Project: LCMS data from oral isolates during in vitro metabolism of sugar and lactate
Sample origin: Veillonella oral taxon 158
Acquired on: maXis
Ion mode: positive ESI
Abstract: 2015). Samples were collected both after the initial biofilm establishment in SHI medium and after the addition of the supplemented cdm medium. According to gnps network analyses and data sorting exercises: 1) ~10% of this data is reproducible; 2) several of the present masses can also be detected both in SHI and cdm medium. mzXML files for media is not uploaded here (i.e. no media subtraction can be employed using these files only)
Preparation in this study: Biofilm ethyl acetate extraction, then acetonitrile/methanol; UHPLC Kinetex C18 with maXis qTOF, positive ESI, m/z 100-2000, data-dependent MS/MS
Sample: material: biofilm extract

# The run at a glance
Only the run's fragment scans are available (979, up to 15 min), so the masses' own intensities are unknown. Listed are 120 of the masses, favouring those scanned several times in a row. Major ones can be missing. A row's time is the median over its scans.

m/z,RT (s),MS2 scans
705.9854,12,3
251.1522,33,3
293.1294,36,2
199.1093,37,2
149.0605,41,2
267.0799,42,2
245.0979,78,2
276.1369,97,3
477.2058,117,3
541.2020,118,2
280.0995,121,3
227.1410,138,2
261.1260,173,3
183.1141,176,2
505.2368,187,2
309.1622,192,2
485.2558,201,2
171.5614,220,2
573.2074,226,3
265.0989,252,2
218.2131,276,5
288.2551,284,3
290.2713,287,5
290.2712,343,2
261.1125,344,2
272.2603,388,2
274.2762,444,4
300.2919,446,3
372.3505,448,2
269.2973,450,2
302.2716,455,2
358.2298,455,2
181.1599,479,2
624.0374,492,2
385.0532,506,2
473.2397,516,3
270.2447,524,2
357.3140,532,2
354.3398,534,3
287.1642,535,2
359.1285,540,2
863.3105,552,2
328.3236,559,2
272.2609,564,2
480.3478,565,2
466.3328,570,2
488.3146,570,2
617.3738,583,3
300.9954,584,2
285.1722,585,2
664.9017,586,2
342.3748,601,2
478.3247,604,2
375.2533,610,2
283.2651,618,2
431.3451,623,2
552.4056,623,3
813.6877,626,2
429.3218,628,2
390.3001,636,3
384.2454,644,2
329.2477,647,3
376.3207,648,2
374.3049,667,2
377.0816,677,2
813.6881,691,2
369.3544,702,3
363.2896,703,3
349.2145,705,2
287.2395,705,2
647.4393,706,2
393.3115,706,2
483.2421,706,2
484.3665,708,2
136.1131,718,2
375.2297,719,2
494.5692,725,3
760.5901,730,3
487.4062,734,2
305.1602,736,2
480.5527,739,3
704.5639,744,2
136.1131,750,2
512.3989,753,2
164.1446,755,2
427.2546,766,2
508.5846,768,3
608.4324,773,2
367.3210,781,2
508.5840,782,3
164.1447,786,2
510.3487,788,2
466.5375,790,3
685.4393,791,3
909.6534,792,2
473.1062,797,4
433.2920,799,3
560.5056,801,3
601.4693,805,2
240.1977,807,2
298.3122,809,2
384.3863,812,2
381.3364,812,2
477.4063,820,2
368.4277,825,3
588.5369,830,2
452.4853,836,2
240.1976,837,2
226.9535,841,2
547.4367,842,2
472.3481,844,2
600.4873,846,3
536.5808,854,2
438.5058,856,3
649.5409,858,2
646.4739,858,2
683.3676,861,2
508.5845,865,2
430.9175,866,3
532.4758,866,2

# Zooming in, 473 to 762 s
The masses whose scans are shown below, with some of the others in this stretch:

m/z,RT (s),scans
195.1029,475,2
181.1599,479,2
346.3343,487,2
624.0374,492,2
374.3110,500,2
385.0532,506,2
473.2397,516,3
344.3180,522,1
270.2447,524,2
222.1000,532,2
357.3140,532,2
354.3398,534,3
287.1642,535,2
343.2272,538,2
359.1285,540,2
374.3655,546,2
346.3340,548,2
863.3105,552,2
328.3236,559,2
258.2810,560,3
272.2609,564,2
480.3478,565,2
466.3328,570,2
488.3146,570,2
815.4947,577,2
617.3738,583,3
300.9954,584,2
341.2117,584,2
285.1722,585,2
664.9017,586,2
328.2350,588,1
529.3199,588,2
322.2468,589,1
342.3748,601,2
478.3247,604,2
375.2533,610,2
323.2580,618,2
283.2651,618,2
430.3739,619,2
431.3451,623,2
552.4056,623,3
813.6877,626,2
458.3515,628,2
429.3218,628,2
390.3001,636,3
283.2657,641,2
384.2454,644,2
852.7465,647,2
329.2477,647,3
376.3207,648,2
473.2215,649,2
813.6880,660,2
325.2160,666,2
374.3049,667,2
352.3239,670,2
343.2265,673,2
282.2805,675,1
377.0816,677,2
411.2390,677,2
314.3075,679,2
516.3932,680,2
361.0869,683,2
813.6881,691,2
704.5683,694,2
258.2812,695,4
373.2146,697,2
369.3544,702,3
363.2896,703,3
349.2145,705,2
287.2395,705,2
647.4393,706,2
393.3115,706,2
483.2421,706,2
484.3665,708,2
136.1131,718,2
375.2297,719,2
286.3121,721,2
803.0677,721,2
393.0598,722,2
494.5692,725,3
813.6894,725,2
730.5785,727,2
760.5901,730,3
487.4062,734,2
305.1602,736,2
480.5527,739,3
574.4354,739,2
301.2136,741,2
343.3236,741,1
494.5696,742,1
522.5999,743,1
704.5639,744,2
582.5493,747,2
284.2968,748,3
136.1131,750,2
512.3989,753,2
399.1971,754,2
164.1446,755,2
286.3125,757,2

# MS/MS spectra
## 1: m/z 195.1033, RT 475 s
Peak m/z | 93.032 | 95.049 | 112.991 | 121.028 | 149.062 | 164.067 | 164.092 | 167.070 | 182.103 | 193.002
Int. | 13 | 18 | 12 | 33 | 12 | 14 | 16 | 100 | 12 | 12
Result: C11H15O3+; most likely C11H14O3 as [M+H]+. No structure assigned.
Peak formulas, by exact mass:
167.070 C9H11O3+ loss of C2H4
121.028 C7H5O2+ loss of C4H10O
95.049 C6H7O+
93.032 C6H5O+

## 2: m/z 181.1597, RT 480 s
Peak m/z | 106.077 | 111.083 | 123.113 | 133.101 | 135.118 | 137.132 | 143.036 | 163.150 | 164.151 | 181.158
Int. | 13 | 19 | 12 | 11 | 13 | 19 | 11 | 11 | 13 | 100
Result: C12H21O+; most likely C12H20O as [M+H]+. No structure assigned.

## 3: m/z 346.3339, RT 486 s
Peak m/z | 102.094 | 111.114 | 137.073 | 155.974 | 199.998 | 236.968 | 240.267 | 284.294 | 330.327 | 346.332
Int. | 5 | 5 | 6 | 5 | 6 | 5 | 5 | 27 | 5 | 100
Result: Tentative composition C20H44NO3+.

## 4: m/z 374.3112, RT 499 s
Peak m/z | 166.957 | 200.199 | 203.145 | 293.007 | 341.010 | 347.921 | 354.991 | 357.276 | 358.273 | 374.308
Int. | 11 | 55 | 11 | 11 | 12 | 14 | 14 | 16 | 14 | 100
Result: Candidate ion formulas, none certain: C24H40NO2+ 0.09.

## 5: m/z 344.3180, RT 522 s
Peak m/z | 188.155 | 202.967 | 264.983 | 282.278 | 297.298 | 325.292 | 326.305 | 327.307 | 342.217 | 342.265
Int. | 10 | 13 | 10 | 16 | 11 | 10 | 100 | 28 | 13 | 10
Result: The ion is C20H42NO3+.
Peak formulas, by exact mass:
326.305 C20H40NO2+ loss of H2O
282.278 C18H36NO+ loss of C2H6O2

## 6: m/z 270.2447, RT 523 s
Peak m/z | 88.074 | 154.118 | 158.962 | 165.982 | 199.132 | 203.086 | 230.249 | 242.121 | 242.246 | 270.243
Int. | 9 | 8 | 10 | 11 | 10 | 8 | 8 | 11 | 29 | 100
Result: Tentative composition C16H32NO2+.

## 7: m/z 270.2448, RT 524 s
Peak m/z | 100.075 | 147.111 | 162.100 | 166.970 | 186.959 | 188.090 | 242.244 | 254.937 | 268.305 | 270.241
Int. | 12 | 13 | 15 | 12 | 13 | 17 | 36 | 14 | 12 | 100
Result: Tentative composition C16H32NO2+. A better scan would help confirm this. Some main peaks are unassigned, so the spectrum may be mixed.

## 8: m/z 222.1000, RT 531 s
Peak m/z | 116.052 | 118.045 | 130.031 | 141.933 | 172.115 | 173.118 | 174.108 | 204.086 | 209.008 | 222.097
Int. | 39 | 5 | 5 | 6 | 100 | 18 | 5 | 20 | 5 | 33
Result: Tentative composition C9H20NOS2+.
Peak formulas, by exact mass:
222.097 precursor
204.086 C9H18NS2+ loss of H2O
172.115 C9H18NS+ loss of H2OS
130.031 C5H8NOS+
116.052 C5H10NS+

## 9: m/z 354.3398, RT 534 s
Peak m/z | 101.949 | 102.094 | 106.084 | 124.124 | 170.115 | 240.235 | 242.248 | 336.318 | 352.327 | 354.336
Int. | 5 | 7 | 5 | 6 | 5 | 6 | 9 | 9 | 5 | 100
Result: Tentative composition C22H44NO2+. A better scan would help confirm this.

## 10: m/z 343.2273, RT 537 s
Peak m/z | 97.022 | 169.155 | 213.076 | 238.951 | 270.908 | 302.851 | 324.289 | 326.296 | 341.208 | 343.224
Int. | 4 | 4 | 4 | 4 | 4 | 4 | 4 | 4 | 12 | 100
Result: Tentative composition C20H32NaO3+. This ion alone may not settle the call.

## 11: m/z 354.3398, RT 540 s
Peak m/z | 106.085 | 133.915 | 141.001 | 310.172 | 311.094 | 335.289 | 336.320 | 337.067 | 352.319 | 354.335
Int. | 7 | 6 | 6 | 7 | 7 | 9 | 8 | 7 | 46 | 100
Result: Tentative composition C22H44NO2+. A better scan would help confirm this.

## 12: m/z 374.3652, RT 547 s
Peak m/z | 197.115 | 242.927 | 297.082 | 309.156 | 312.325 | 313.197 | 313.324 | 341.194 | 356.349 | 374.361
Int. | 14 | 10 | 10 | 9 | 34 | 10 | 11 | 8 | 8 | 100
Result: Tentative composition C22H48NO3+.

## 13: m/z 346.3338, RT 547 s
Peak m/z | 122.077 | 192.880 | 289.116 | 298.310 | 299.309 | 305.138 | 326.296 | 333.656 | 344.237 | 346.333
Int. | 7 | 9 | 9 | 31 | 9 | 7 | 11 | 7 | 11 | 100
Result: Tentative composition C20H44NO3+.

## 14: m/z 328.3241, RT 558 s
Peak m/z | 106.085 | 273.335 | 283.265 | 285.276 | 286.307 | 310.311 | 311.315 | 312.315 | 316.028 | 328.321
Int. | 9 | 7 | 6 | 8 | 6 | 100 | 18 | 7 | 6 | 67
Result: Tentative composition C20H42NO2+.
Candidates for C20H41NO2 [M+H]+, with the chance of each:
7% N,N-Dimethylsphingosine, CCCCCCCCCCCCCC=CC(O)C(CO)N(C)C
4% 6-(tetradecylamino)hexanoic acid, CCCCCCCCCCCCCCNCCCCCC(=O)O
89% other
Peak formulas, by exact mass:
328.321 precursor
310.311 C20H40NO+ loss of H2O
286.307 C18H40NO+ loss of C2H2O
285.276 C18H37O2+ loss of C2H5N
283.265 C18H35O2+ loss of C2H7N
106.085 C4H12NO2+

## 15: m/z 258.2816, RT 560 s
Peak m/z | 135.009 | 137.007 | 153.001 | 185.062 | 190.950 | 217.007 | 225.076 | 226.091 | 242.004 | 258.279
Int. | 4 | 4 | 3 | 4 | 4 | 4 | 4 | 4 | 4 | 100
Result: Tentative composition C16H36NO+. A better scan would help confirm this.

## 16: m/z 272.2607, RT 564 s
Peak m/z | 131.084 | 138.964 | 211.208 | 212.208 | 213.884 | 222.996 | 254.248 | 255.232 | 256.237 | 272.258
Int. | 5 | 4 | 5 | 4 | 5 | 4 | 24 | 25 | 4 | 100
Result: C16H34NO2+; most likely C16H33NO2 as [M+H]+. No structure assigned.

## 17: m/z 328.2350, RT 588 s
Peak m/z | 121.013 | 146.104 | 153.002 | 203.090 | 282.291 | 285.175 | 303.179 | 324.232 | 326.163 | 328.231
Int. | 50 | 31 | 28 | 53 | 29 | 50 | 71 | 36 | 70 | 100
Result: Tentative composition C14H34NO7+. The call may need more than this one scan.

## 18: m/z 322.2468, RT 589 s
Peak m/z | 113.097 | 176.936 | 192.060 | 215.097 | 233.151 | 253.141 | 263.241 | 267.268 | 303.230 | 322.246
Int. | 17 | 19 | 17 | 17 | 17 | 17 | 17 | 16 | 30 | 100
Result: Tentative composition C20H33O3+. What was isolated is the M+1 isotope of that ion.

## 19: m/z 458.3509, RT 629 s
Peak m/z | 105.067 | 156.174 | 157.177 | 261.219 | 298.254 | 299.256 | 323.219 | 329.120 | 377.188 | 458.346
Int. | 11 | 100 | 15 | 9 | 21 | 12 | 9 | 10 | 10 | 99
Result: Low-mass fragments fit 156.174 C10H22N+.

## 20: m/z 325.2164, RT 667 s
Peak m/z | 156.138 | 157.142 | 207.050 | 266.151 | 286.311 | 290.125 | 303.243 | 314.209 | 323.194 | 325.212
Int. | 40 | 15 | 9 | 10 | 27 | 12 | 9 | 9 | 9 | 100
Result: The ion is C20H30NaO2+. This ion alone may not settle the call.

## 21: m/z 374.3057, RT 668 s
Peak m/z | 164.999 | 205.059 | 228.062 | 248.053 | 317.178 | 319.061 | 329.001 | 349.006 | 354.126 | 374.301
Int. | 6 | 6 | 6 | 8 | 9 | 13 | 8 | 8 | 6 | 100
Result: Tentative composition C22H41NNaO2+. This ion alone may not settle the call.

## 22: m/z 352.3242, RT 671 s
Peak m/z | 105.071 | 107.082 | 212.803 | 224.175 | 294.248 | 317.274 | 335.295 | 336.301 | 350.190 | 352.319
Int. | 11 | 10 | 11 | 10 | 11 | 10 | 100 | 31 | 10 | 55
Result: Tentative composition C22H42NO2+.
Peak formulas, by exact mass:
352.319 precursor
335.295 C22H39O2+ loss of NH3
105.071 C8H9+

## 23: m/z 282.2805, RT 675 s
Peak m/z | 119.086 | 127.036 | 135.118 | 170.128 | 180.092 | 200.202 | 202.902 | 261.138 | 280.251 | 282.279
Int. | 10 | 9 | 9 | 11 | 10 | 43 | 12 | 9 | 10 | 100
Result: Tentative composition C18H36NO+.

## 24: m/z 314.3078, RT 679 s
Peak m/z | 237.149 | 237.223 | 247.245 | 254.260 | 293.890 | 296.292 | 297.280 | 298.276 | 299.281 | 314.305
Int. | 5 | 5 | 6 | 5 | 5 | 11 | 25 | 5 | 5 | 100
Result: C19H40NO2+; most likely C19H39NO2 as [M+H]+. No structure assigned.
Candidates for C19H39NO2 [M+H]+, with the chance of each:
12% Heptadecanoyl Ethanolamide, CCCCCCCCCCCCCCCCC(=O)NCCO
3% 14-hydroxy-N-pentyltetradecanamide, CCCCCNC(=O)CCCCCCCCCCCCCO
85% other
Peak formulas, by exact mass:
314.305 precursor
298.276 C18H36NO2+ loss of CH4
297.280 C19H37O2+ loss of NH3
296.292 C19H38NO+ loss of H2O
237.223 C16H29O+

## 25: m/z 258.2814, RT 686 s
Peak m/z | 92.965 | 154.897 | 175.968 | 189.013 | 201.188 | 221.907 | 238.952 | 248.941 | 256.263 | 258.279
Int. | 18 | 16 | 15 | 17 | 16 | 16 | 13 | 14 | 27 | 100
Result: Tentative composition C16H36NO+. A better scan would help confirm this.

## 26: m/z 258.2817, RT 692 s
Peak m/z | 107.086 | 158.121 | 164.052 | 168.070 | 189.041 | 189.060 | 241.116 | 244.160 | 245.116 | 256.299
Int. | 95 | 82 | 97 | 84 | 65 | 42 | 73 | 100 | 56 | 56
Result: Tentative composition C16H36NO+. A better scan would help confirm this.

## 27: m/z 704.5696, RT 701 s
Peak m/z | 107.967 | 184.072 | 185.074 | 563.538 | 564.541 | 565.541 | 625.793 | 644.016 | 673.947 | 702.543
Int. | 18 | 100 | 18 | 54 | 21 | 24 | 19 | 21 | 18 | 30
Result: Tentative composition C39H79NO7P+. A better scan would help confirm this.

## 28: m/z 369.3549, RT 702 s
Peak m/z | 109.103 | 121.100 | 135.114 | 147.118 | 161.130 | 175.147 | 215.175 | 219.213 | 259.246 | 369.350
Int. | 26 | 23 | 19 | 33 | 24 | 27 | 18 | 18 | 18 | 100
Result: Tentative composition C27H45+.

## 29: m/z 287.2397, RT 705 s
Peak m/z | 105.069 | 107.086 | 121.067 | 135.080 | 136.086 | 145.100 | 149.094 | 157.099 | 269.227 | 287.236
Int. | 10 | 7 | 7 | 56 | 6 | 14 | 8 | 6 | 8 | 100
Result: Tentative composition C20H31O+.
Peak formulas, by exact mass:
287.236 precursor
269.227 C20H29+ loss of H2O
157.099 C12H13+
145.100 C11H13+
135.080 C9H11O+
107.086 C8H11+
105.069 C8H9+

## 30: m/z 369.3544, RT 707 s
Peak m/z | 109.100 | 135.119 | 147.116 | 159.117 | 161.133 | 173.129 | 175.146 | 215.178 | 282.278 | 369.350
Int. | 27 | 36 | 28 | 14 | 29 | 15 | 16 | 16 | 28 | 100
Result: The ion is C27H45+.

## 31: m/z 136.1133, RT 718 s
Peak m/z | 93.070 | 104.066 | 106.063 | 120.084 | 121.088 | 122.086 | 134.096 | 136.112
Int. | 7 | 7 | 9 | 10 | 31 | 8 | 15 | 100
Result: The ion is C9H14N+.

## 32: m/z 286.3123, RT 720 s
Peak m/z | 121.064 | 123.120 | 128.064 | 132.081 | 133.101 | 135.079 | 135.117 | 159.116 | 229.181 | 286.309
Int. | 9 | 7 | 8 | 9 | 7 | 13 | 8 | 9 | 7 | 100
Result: Tentative composition C18H40NO+. A better scan would help confirm this.

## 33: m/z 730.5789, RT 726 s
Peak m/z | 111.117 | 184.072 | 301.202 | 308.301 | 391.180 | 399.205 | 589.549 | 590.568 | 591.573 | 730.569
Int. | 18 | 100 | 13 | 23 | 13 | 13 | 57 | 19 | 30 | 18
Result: Tentative composition C41H81NO7P+.
Peak formulas, by exact mass:
730.569 precursor
591.573 C39H75O3+
590.568 C35H77NO3P+
184.072 C5H15NO4P+
111.117 C8H15+

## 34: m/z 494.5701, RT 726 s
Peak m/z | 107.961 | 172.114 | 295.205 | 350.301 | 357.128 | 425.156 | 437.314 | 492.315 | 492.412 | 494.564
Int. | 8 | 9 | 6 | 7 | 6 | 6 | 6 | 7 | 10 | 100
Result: Tentative composition C34H72N+. A better scan would help confirm this.

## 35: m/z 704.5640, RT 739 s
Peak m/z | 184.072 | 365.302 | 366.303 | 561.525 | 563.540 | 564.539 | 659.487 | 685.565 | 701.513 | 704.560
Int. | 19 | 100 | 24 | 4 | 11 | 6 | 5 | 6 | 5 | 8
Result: Tentative composition C39H79NO7P+.
Peak formulas, by exact mass:
704.560 precursor
563.540 C37H71O3+
561.525 C37H69O3+
365.302 C23H41O3+
184.072 C5H15NO4P+

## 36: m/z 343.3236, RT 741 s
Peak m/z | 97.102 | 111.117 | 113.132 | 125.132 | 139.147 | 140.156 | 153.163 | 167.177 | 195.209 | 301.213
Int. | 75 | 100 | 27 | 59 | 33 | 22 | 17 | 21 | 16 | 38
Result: Tentative composition C21H43O3+.
Peak formulas, by exact mass:
195.209 C14H27+
167.177 C12H23+
153.163 C11H21+
139.147 C10H19+
125.132 C9H17+
113.132 C8H17+
111.117 C8H15+
97.102 C7H13+

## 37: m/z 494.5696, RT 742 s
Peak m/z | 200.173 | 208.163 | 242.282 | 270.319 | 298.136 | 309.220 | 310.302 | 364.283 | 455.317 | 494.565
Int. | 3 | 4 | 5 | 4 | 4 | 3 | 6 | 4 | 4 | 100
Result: Tentative composition C34H72N+. A better scan would help confirm this.

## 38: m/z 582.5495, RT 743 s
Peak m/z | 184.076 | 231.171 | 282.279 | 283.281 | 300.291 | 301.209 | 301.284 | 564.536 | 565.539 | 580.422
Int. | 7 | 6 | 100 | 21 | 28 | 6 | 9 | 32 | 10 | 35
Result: C36H72NO4+; most likely C36H71NO4 as [M+H]+. No structure assigned.
Peak formulas, by exact mass:
564.536 C36H70NO3+ loss of H2O
300.291 C18H38NO2+
282.279 C18H36NO+
231.171 C16H23O+

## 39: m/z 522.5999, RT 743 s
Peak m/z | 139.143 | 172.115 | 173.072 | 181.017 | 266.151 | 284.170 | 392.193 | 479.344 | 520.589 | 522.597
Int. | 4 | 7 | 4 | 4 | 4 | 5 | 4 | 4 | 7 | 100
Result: Tentative composition C36H76N+. A better scan would help confirm this.

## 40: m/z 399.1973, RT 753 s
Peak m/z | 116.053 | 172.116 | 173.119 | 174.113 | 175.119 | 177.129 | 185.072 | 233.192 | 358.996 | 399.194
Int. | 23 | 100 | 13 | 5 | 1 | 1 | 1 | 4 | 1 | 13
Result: Candidate ion formulas, none certain: C19H31N2O5S+ 0.13.

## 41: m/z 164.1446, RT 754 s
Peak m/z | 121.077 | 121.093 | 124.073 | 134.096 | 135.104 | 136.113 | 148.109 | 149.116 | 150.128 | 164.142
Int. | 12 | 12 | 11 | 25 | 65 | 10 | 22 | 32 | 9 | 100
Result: The ion is C11H18N+. A better scan would help confirm this.

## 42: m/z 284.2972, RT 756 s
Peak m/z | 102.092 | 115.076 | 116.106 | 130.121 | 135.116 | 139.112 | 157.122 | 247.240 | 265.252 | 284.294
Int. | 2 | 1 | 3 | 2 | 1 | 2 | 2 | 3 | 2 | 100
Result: The ion is C18H38NO+. A better scan would help confirm this.

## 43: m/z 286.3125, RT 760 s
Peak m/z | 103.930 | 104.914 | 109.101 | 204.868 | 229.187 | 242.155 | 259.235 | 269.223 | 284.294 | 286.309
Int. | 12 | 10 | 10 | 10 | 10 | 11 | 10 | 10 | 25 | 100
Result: Tentative composition C18H40NO+. A better scan would help confirm this.

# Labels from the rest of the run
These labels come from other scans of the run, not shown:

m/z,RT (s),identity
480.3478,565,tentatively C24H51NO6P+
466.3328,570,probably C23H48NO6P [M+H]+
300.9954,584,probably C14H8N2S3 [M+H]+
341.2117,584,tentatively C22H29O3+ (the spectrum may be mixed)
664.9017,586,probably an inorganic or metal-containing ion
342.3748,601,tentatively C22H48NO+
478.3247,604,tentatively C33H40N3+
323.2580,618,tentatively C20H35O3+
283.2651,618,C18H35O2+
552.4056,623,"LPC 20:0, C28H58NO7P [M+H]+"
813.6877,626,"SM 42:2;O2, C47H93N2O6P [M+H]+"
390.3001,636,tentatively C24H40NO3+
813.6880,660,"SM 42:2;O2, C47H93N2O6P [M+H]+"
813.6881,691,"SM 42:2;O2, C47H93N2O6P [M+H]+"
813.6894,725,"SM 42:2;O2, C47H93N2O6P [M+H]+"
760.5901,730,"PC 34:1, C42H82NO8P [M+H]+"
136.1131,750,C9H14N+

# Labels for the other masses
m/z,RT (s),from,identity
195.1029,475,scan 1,probably C11H14O3 [M+H]+
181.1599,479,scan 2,probably C12H20O [M+H]+
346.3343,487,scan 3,tentatively C20H44NO3+
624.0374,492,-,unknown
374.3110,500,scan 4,unknown
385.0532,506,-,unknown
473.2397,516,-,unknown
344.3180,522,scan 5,C20H42NO3+
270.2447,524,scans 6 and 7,tentatively C16H32NO2+
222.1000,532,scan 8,tentatively C9H20NOS2+
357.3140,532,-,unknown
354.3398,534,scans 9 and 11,tentatively C22H44NO2+
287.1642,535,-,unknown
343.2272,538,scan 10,tentatively C20H32NaO3+
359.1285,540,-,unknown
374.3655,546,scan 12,tentatively C22H48NO3+
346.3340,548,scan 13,tentatively C20H44NO3+
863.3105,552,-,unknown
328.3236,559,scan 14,tentatively C20H42NO2+
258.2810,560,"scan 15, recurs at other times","tentatively C16H36NO+ (perhaps background, or a peak's tail)"
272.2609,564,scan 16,probably C16H33NO2 [M+H]+
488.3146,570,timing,probably [M+Na]+ of the molecule that gives 466.3328 (C23H48NO6P)
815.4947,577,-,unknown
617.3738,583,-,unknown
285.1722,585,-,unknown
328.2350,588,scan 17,tentatively C14H34NO7+
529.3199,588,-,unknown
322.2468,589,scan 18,perhaps an isotope peak of C20H33O3+
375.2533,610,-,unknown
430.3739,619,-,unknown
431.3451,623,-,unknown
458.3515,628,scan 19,unknown
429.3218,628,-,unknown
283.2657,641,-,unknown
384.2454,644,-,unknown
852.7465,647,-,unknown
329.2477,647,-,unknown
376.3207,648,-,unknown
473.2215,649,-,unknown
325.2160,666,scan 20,probably C20H30NaO2+
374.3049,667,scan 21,tentatively C22H41NNaO2+
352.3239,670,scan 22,tentatively C22H42NO2+
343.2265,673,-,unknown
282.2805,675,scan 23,tentatively C18H36NO+
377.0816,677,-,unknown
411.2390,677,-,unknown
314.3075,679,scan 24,probably C19H39NO2 [M+H]+
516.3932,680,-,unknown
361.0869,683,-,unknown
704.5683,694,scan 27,tentatively C39H79NO7P+
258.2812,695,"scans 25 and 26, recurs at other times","tentatively C16H36NO+ (perhaps background, or a peak's tail)"
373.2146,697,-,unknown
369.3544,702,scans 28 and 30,tentatively C27H45+
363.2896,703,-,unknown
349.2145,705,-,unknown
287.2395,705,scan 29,tentatively C20H31O+
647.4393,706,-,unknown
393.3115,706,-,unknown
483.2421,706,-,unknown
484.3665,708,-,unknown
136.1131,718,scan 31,probably C9H14N+
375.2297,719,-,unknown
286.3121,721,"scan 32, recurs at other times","tentatively C18H40NO+ (perhaps background, or a peak's tail)"
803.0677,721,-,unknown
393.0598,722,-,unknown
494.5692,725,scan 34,tentatively C34H72N+
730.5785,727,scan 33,tentatively C41H81NO7P+
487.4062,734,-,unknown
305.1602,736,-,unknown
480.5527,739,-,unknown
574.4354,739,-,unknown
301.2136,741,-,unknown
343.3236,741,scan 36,tentatively C21H43O3+
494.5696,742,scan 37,tentatively C34H72N+
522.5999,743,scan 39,tentatively C36H76N+
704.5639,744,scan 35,tentatively C39H79NO7P+
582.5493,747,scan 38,probably C36H71NO4 [M+H]+
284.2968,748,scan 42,probably C18H38NO+
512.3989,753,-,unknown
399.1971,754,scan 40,unknown
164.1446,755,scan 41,probably C11H18N+
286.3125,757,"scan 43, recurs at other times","tentatively C18H40NO+ (perhaps background, or a peak's tail)"

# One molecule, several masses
- At 570 s, 2 masses probably come from one molecule, C23H48NO6P: 466.3328 [M+H]+ and 488.3146 [M+Na]+.